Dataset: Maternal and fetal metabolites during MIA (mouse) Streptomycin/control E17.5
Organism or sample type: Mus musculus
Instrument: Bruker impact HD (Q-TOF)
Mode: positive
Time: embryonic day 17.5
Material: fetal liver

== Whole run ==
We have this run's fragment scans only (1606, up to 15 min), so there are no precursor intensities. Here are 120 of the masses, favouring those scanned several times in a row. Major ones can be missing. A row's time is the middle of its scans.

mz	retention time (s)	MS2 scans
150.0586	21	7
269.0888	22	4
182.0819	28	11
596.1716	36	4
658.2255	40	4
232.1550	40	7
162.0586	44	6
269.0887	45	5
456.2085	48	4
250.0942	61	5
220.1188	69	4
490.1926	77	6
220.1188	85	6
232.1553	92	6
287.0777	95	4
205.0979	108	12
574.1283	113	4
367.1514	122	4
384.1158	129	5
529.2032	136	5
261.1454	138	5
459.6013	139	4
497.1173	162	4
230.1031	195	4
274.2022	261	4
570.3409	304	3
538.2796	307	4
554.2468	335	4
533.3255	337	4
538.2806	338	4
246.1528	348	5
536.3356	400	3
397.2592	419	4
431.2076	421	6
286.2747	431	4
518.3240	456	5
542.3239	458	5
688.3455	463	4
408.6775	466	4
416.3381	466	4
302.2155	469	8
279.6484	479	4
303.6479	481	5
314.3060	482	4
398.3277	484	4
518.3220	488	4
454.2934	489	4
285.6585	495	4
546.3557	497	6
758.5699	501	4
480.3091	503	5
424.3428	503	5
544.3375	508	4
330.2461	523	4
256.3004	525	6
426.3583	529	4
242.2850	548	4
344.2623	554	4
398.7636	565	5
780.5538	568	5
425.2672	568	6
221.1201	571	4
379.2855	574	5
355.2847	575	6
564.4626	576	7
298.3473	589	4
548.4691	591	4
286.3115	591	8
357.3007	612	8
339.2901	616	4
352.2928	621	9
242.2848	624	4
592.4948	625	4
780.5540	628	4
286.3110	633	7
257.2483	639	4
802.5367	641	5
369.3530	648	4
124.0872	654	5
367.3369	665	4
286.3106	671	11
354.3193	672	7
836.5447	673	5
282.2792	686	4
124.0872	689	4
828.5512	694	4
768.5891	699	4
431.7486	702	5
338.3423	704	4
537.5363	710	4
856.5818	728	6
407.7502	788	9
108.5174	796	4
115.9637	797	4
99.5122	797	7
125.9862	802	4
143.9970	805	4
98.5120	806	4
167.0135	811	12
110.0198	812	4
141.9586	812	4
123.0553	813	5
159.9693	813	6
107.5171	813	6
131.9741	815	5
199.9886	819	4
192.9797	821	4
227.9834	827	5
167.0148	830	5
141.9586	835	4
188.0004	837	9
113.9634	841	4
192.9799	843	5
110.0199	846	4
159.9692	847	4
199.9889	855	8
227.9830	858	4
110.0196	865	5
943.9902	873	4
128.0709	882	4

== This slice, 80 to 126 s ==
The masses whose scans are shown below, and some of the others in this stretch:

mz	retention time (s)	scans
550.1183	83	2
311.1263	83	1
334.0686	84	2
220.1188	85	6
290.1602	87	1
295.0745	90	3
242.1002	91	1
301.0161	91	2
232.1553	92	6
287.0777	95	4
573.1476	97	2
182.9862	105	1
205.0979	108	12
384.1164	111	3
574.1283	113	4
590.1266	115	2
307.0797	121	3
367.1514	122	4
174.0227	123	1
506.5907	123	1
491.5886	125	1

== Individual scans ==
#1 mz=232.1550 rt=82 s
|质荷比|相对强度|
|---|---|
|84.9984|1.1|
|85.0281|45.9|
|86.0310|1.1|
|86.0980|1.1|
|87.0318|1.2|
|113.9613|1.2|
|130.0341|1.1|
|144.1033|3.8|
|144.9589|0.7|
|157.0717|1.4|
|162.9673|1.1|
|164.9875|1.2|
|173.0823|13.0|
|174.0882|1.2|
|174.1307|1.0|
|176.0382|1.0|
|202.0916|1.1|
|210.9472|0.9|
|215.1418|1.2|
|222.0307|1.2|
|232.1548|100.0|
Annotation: CAR 4:0, C11H21NO4, [M+H]+ (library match). The spectrum gives chain length, not branching or attachment site. (acylcarnitine).
Peak assignments:
- 85.0281 C4H5O2+ (loss of C7H17NO2)
- 232.1548 precursor

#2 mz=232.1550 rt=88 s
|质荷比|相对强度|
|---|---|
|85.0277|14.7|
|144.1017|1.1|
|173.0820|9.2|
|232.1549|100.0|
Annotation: Ion formula C11H22NO4+; adduct and structure open. Confidence 1.00.
Peak assignments:
- 85.0277 C4H5O2+ (loss of C7H17NO2)
- 144.1017 C7H14NO2+ (loss of C4H8O2)
- 173.0820 C8H13O4+ (loss of C3H9N)
- 232.1549 precursor

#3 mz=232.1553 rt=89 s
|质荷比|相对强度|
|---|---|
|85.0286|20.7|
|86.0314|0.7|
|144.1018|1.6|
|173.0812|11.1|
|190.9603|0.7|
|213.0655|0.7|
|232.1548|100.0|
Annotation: Level 3: CAR 4:0 | C11H21NO4 | [M+H]+. Branching and the place of the chain on the backbone are not determined.
Peak assignments:
- 85.0286 C4H5O2+ (loss of C7H17NO2)
- 144.1018 C7H14NO2+ (loss of C4H8O2)
- 173.0812 C8H13O4+ (loss of C3H9N)
- 232.1548 precursor

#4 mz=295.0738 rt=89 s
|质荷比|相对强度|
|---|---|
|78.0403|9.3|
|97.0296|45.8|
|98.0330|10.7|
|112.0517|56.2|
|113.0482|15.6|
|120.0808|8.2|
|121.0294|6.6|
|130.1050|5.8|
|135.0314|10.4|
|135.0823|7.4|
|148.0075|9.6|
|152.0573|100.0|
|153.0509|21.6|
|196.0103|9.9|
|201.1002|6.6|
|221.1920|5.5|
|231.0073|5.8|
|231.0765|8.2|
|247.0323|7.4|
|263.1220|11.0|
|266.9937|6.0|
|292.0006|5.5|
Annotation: Small ions: 120.0808 C8H10N+, 97.0296 C5H5O2+.

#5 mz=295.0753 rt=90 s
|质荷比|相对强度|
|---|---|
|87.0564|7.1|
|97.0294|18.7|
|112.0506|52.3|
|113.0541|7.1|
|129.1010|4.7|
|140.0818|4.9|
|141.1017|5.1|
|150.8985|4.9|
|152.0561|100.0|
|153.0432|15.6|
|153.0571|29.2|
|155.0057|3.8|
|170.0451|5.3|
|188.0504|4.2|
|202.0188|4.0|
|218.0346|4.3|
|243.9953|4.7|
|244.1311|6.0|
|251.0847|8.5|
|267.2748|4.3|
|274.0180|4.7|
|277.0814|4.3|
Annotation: Small ions: 97.0294 C5H5O2+, 87.0564 C3H7N2O+.

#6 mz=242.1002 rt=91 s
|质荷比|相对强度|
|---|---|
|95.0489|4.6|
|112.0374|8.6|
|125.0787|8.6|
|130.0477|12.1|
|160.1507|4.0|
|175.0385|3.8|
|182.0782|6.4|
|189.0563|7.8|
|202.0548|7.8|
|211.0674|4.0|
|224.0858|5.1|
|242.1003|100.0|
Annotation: Best ion formula, uncertain: C9H17NNaO5+.

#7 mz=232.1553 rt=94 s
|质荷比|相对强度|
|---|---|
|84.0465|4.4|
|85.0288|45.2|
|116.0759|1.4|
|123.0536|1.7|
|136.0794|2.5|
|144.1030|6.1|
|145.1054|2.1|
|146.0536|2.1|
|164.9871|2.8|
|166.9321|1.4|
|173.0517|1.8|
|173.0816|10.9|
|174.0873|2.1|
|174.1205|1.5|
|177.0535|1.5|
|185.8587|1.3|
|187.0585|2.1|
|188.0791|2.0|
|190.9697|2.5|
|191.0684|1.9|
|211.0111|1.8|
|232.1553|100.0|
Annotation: Fragments are those of a acylcarnitine. Mass fits CAR 4:0, C11H21NO4, as [M+H]+. Branching and the place of the chain on the backbone are not determined.
Peak assignments:
- 85.0288 C4H5O2+ (loss of C7H17NO2)
- 144.1030 C7H14NO2+ (loss of C4H8O2)
- 173.0816 C8H13O4+ (loss of C3H9N)
- 232.1553 precursor

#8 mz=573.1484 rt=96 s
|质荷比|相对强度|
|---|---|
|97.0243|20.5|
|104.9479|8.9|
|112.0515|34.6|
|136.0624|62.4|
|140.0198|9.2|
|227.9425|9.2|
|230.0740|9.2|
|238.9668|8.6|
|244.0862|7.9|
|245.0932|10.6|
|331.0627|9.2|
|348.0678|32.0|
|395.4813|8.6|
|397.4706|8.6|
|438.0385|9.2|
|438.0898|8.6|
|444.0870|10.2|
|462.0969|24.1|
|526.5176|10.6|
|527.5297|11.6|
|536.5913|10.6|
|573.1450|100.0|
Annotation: C19H26N8O11P+; most likely C19H25N8O11P as [M+H]+. No structure assigned. Confidence 0.74.
Ranked candidates for C19H25N8O11P [M+H]+:
- Nc1ccn(C2OC(COP(=O)(O)OC3C(O)C(CO)OC3n3cnc4c(N)ncnc43)C(O)C2O)c(=O)n1 (0.19)
- CpA, Nc1ccn(C2OC(CO)C(OP(=O)(O)OCC3OC(n4cnc5c(N)ncnc54)C(O)C3O)C2O)c(=O)n1 (0.16)
- Nc1ccn(C2OC(COP(=O)(O)OC3C(CO)OC(n4cnc5c(N)ncnc54)C3O)C(O)C2O)c(=O)n1 (0.12)
- Nc1ccn(C2OC(COP(=O)(O)C3(O)C(CO)OC(n4cnc5c(N)ncnc54)C3O)C(O)C2O)c(=O)n1 (0.09)
- Nc1ccn(C2OC(CO)C(O)C2OP(=O)(O)OCC2OC(n3cnc4c(N)ncnc43)C(O)C2O)c(=O)n1 (0.04)
- something else (0.40)
Peak assignments:
- 438.0385 C10H13N7O11P+ (loss of C9H13N)
- 573.1450 precursor

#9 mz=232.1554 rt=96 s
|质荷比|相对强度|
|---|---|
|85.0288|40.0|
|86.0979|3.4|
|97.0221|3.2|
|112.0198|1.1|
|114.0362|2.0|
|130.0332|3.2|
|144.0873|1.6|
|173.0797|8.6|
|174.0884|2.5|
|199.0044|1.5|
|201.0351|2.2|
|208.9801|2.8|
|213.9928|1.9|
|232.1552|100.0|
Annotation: Ion formula C11H22NO4+; adduct and structure open. Confidence 0.98. Class: Fatty Acyls. This scan alone may not settle the call.
Peak assignments:
- 85.0288 C4H5O2+ (loss of C7H17NO2)
- 173.0797 C8H13O4+ (loss of C3H9N)
- 232.1552 precursor

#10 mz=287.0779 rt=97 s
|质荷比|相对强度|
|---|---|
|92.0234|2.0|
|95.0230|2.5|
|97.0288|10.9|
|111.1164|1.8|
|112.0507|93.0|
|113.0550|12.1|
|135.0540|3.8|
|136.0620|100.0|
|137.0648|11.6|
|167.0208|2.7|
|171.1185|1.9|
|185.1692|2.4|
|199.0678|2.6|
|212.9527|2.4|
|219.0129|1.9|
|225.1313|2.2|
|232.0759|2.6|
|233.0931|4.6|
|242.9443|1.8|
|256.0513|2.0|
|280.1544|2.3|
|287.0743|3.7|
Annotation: Candidate ion formulas, none certain: C13H11N4O4+, score 0.29.

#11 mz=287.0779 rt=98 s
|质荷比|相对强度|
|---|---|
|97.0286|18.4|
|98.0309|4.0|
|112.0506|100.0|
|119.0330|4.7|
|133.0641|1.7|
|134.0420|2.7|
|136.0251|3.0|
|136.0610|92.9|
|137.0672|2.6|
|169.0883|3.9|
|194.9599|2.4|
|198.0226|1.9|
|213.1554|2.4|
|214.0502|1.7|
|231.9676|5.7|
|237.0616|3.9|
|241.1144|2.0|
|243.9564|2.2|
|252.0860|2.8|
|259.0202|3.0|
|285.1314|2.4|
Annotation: Candidate ion formulas, none certain: C13H11N4O4+, score 0.57. The first would be C13H10N4O4 as [M+H]+. Under C13H11N4O4+: assigned product ions: 112.0506 C4H6N3O+, 97.0286 C5H5O2+.

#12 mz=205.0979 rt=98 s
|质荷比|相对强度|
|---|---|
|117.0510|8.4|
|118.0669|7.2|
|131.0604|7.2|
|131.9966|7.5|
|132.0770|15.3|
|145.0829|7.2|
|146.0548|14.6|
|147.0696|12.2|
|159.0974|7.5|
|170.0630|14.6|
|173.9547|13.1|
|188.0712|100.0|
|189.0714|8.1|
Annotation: Likely Tryptophan, NC(Cc1c[nH]c2ccccc12)C(=O)O (C11H12N2O2, [M+H]+). Confidence 0.79. Class: Indoles and derivatives. This scan alone may not settle the call.
Ranked candidates for C11H12N2O2 [M+H]+:
- Tryptophan, NC(Cc1c[nH]c2ccccc12)C(=O)O (0.79)
- something else (0.21)
Peak assignments:
- 131.0604 C8H7N2+ (loss of C3H6O2)
- 188.0712 C11H10NO2+ (loss of NH3)

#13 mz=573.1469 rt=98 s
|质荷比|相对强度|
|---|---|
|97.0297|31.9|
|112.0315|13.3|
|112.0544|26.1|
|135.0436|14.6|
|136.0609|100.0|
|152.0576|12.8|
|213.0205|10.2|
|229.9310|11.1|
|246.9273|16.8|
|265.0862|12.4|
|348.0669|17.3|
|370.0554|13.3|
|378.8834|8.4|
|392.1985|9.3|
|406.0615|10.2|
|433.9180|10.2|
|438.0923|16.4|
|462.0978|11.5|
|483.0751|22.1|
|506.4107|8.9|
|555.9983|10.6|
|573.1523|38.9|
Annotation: C19H26N8O11P+; most likely C19H25N8O11P as [M+H]+. No structure assigned. Confidence 0.86.
Ranked candidates for C19H25N8O11P [M+H]+:
- CpA, Nc1ccn(C2OC(CO)C(OP(=O)(O)OCC3OC(n4cnc5c(N)ncnc54)C(O)C3O)C2O)c(=O)n1 (0.22)
- Nc1ccn(C2OC(COP(=O)(O)OC3C(CO)OC(n4cnc5c(N)ncnc54)C3O)C(O)C2O)c(=O)n1 (0.19)
- Nc1ccn(C2OC(COP(=O)(O)OC3C(O)C(CO)OC3n3cnc4c(N)ncnc43)C(O)C2O)c(=O)n1 (0.14)
- Nc1ccn(C2OC(CO)C(O)C2OP(=O)(O)OCC2OC(n3cnc4c(N)ncnc43)C(O)C2O)c(=O)n1 (0.10)
- something else (0.35)
Peak assignments:
- 97.0297 C5H5O2+
- 229.9310 C2HNO10P+
- 483.0751 C15H16N8O9P+ (loss of C4H10O2)

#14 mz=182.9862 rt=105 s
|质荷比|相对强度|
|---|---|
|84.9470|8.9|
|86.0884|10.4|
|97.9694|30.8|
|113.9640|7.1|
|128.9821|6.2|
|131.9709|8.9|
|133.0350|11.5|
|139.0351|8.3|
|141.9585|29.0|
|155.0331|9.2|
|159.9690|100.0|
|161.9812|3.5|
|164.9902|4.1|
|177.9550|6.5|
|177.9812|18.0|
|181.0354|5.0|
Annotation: Reads as inorganic or metal-containing ion. Confidence 0.80.

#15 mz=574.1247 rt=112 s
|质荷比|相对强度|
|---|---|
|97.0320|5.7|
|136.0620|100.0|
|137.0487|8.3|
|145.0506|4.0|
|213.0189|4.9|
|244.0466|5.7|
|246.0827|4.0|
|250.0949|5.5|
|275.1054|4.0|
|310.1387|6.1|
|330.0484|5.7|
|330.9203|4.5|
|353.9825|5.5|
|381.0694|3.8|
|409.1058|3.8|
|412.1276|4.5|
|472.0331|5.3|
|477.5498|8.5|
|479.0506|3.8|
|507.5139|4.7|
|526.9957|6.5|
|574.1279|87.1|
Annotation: C19H25N7O12P+; most likely C19H24N7O12P as [M+H]+. No structure assigned. This scan alone may not settle the call. Confidence 0.88.
Ranked candidates for C19H24N7O12P [M+H]+:
- Nc1ncnc2c1ncn2C1OC(CO)C(OP(=O)(O)OCC2OC(n3ccc(=O)[nH]c3=O)C(O)C2O)C1O (0.13)
- Uridylyladenosine, Nc1ncnc2c1ncn2C1OC(COP(=O)(O)OC2C(CO)OC(n3ccc(=O)[nH]c3=O)C2O)C(O)C1O (0.06)
- Nc1ncnc2c1ncn2C1OC(COP(=O)(O)OCC2OC(n3ccc(=O)[nH]c3=O)C(O)C2O)C(O)C1O (0.03)
- something else (0.78)

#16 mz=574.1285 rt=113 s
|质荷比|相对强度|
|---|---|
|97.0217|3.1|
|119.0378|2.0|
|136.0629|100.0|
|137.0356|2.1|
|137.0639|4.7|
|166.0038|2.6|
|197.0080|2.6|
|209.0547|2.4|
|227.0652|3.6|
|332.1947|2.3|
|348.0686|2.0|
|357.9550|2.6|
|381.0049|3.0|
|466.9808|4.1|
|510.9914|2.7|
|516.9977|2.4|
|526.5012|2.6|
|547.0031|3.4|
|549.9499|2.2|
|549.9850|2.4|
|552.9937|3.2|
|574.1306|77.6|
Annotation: Best ion formula, uncertain: C19H25N7O12P+. Confidence 0.58.
Ranked candidates for C19H24N7O12P [M+H]+:
- Nc1ncnc2c1ncn2C1OC(CO)C(OP(=O)(O)OCC2OC(n3ccc(=O)[nH]c3=O)C(O)C2O)C1O (0.39)
- Uridylyladenosine, Nc1ncnc2c1ncn2C1OC(COP(=O)(O)OC2C(CO)OC(n3ccc(=O)[nH]c3=O)C2O)C(O)C1O (0.05)
- something else (0.56)

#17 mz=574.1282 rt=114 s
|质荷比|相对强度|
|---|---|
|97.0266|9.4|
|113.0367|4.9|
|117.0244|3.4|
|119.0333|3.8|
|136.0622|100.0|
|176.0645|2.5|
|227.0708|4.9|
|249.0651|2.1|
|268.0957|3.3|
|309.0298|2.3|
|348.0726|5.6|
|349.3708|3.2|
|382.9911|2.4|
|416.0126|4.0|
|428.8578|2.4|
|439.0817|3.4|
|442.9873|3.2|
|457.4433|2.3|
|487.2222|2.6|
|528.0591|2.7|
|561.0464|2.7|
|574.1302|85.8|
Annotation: C19H25N7O12P+; most likely C19H24N7O12P as [M+H]+. No structure assigned. Confidence 0.90.
Ranked candidates for C19H24N7O12P [M+H]+:
- Nc1ncnc2c1ncn2C1OC(CO)C(OP(=O)(O)OCC2OC(n3ccc(=O)[nH]c3=O)C(O)C2O)C1O (0.16)
- Uridylyladenosine, Nc1ncnc2c1ncn2C1OC(COP(=O)(O)OC2C(CO)OC(n3ccc(=O)[nH]c3=O)C2O)C(O)C1O (0.07)
- Nc1ncnc2c1ncn2C1OC(COP(=O)(O)OCC2OC(n3ccc(=O)[nH]c3=O)C(O)C2O)C(O)C1O (0.03)
- something else (0.74)
Peak assignments:
- 113.0367 C2H10O3P+
- 574.1302 precursor

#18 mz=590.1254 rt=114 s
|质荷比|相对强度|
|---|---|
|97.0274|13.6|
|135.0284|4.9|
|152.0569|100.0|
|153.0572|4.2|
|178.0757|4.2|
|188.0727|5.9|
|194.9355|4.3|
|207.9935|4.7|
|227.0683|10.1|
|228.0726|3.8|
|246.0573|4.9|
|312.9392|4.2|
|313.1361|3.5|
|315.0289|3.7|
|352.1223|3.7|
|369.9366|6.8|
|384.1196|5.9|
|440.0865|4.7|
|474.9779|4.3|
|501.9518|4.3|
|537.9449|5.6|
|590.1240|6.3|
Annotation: C19H25N7O13P+; most likely C19H24N7O13P as [M+H]+. No structure assigned. Confidence 0.86. Class: Purine nucleotides.
Ranked candidates for C19H24N7O13P [M+H]+:
- Nc1nc2c(ncn2C2OC(CO)C(OP(=O)(O)OCC3OC(n4ccc(=O)[nH]c4=O)C(O)C3O)C2O)c(=O)[nH]1 (0.10)
- N=c1nc(O)c2ncn(C3OC(COP(=O)(O)OC4C(O)C(CO)OC4n4ccc(O)nc4=O)C(O)C3O)c2[nH]1 (0.06)
- Nc1nc2c(ncn2C2OC(COP(=O)(O)OC3C(CO)OC(n4ccc(=O)[nH]c4=O)C3O)C(O)C2O)c(=O)[nH]1 (0.05)
- Nc1nc2c(ncn2C2OC(COP(=O)(O)OCC3OC(n4ccc(=O)[nH]c4=O)C(O)C3O)C(O)C2O)c(=O)[nH]1 (0.04)
- something else (0.75)
Peak assignments:
- 97.0274 C5H5O2+
- 135.0284 C4H7O5+
- 590.1240 precursor

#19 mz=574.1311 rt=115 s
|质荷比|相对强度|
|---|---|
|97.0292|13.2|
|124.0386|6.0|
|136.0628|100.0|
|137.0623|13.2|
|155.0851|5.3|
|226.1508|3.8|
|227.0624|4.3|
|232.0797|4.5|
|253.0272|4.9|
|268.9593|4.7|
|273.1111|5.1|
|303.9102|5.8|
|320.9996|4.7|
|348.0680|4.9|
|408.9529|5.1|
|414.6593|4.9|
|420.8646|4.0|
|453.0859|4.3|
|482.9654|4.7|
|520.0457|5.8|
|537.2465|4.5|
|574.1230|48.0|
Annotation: Best ion formula, uncertain: C19H25N7O12P+. Confidence 0.69.
Ranked candidates for C19H24N7O12P [M+H]+:
- Nc1ncnc2c1ncn2C1OC(CO)C(OP(=O)(O)OCC2OC(n3ccc(=O)[nH]c3=O)C(O)C2O)C1O (0.32)
- Uridylyladenosine, Nc1ncnc2c1ncn2C1OC(COP(=O)(O)OC2C(CO)OC(n3ccc(=O)[nH]c3=O)C2O)C(O)C1O (0.13)
- Nc1ncnc2c1ncn2C1OC(CO)C(O)C1OP(=O)(O)OCC1OC(n2ccc(=O)[nH]c2=O)C(O)C1O (0.05)
- Nc1ncnc2c1ncn2C1OC(COP(=O)(O)OC2C(O)C(CO)OC2n2ccc(O)nc2=O)C(O)C1O (0.04)
- Nc1ncnc2c1ncn2C1OC(COP(=O)(O)OCC2OC(n3ccc(=O)[nH]c3=O)C(O)C2O)C(O)C1O (0.03)
- something else (0.43)
Peak assignments:
- 97.0292 C5H5O2+
- 124.0386 C6H6NO2+
- 155.0851 C12H11+
- 574.1230 precursor

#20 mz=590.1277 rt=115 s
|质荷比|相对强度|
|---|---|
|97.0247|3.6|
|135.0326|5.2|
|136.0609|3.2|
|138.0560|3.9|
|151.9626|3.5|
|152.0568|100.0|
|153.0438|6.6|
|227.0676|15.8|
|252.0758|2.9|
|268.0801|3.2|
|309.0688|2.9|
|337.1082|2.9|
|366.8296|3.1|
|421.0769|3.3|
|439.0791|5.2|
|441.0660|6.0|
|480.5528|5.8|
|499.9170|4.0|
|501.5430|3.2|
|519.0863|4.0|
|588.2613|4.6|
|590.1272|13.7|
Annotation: Best ion formula, uncertain: C19H25N7O13P+. Confidence 0.58. Class: Purine nucleotides.
Ranked candidates for C19H24N7O13P [M+H]+:
- Nc1nc2c(ncn2C2OC(CO)C(OP(=O)(O)OCC3OC(n4ccc(=O)[nH]c4=O)C(O)C3O)C2O)c(=O)[nH]1 (0.15)
- Nc1nc2c(ncn2C2OC(COP(=O)(O)OCC3OC(n4ccc(=O)[nH]c4=O)C(O)C3O)C(O)C2O)c(=O)[nH]1 (0.09)
- Nc1nc2c(ncn2C2OC(COP(=O)(O)OC3C(CO)OC(n4ccc(=O)[nH]c4=O)C3O)C(O)C2O)c(=O)[nH]1 (0.08)
- N=c1nc(O)c2ncn(C3OC(COP(=O)(O)OC4C(O)C(CO)OC4n4ccc(O)nc4=O)C(O)C3O)c2[nH]1 (0.06)
- Nc1nc2c(ncn2C2OC(CO)C(O)C2OP(=O)(O)OC2C(O)C(CO)OC2n2ccc(=O)[nH]c2=O)c(=O)[nH]1 (0.05)
- something else (0.57)
Peak assignments:
- 152.0568 C5H6N5O+
- 519.0863 C16H20N6O12P+ (loss of C3H5NO)
- 590.1272 precursor

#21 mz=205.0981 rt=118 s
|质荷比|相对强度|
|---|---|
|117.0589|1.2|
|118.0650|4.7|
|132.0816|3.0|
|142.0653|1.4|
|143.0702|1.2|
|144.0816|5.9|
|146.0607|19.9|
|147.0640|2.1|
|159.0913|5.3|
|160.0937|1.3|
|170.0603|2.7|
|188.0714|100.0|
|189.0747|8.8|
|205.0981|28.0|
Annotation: Tryptophan, C11H12N2O2, [M+H]+, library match (level 2). SMILES NC(Cc1c[nH]c2ccccc12)C(=O)O Ambiguous: O=C(O)CNCc1c[nH]c2ccccc12 fits too. Belongs to Organoheterocyclic compounds > Indoles and derivatives.
Peak assignments:
- 118.0650 C8H8N+ (loss of C3H5NO2)
- 132.0816 C9H10N+ (loss of C2H3NO2)
- 144.0816 C10H10N+ (loss of CH3NO2)
- 146.0607 C9H8NO+ (loss of C2H5NO)
- 159.0913 C10H11N2+ (loss of CH2O2)
- 170.0603 C11H8NO+ (loss of H2O + NH3)
- 188.0714 C11H10NO2+ (loss of NH3)
- 205.0981 precursor

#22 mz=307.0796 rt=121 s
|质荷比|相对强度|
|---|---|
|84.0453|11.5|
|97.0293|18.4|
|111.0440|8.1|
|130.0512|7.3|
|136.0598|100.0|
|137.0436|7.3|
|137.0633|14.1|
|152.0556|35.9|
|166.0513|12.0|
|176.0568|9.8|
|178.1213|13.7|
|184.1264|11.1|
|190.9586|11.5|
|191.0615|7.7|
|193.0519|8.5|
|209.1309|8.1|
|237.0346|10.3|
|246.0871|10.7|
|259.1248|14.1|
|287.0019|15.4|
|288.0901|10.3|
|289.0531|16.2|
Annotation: Small ions: 97.0293 C5H5O2+, 84.0453 C4H6NO+.

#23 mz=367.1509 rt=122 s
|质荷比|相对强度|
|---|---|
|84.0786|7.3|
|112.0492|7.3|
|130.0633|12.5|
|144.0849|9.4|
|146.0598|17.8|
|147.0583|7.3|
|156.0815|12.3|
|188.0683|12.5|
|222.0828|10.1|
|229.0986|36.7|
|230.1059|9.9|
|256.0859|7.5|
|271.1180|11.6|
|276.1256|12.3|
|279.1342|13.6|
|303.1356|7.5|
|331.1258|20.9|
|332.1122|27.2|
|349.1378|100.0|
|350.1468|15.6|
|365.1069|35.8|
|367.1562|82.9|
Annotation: Mass differences fit H2O to 349.1378, H2O + NH3 to 332.1122. Small ions: 156.0815 C11H10N+, 112.0492 C4H6N3O+.

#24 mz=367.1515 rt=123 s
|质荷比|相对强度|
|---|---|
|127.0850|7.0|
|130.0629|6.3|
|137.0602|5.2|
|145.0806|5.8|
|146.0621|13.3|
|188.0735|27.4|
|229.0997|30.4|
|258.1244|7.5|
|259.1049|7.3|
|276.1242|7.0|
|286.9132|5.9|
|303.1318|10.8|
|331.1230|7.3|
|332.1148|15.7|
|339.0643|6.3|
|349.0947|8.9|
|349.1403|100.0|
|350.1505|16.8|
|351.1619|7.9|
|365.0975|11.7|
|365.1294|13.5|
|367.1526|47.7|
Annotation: Best ion formula, uncertain: C20H24NaO5+. Confidence 0.55.
Peak assignments:
- 137.0602 C8H9O2+
- 349.1403 C20H22NaO4+ (loss of H2O)
- 367.1526 precursor

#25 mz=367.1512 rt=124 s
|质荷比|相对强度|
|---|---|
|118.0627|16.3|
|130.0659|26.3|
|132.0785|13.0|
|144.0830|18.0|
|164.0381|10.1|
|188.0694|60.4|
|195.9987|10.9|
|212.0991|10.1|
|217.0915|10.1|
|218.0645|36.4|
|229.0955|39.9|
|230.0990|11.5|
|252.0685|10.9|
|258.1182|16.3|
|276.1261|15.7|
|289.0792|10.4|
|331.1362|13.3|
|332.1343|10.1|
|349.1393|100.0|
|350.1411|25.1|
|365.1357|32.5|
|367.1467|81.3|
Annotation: Best ion formula, uncertain: C17H23N2O7+. The call may need more than this one scan. Confidence 0.55.
Peak assignments:
- 130.0659 C9H8N+
- 188.0694 C11H10NO2+ (loss of C6H13NO5)
- 218.0645 C8H12NO6+ (loss of C9H11NO)
- 229.0955 C13H13N2O2+ (loss of C4H10O5)
- 289.0792 C14H13N2O5+
- 349.1393 C17H21N2O6+ (loss of H2O)
- 367.1467 precursor

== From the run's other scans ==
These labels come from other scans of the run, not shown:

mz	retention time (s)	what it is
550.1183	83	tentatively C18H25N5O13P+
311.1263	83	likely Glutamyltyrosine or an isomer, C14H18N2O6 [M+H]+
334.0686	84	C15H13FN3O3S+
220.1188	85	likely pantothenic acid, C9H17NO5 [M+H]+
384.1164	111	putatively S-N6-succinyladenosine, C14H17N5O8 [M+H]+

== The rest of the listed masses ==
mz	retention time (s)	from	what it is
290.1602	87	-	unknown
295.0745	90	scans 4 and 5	unknown
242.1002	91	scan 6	tentatively C9H17NNaO5+
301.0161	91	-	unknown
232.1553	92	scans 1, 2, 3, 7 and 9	putatively CAR 4:0, C11H21NO4 [M+H]+
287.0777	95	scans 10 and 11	unknown
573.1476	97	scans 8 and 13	probably C19H25N8O11P [M+H]+
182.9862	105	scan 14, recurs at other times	probably an inorganic or metal-containing ion (perhaps background, or a peak's tail)
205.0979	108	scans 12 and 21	likely Tryptophan, C11H12N2O2 [M+H]+
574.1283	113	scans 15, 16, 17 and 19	probably C19H24N7O12P [M+H]+
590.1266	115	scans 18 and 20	probably C19H24N7O13P [M+H]+
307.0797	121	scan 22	unknown
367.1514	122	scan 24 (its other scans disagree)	tentatively C20H24NaO5+
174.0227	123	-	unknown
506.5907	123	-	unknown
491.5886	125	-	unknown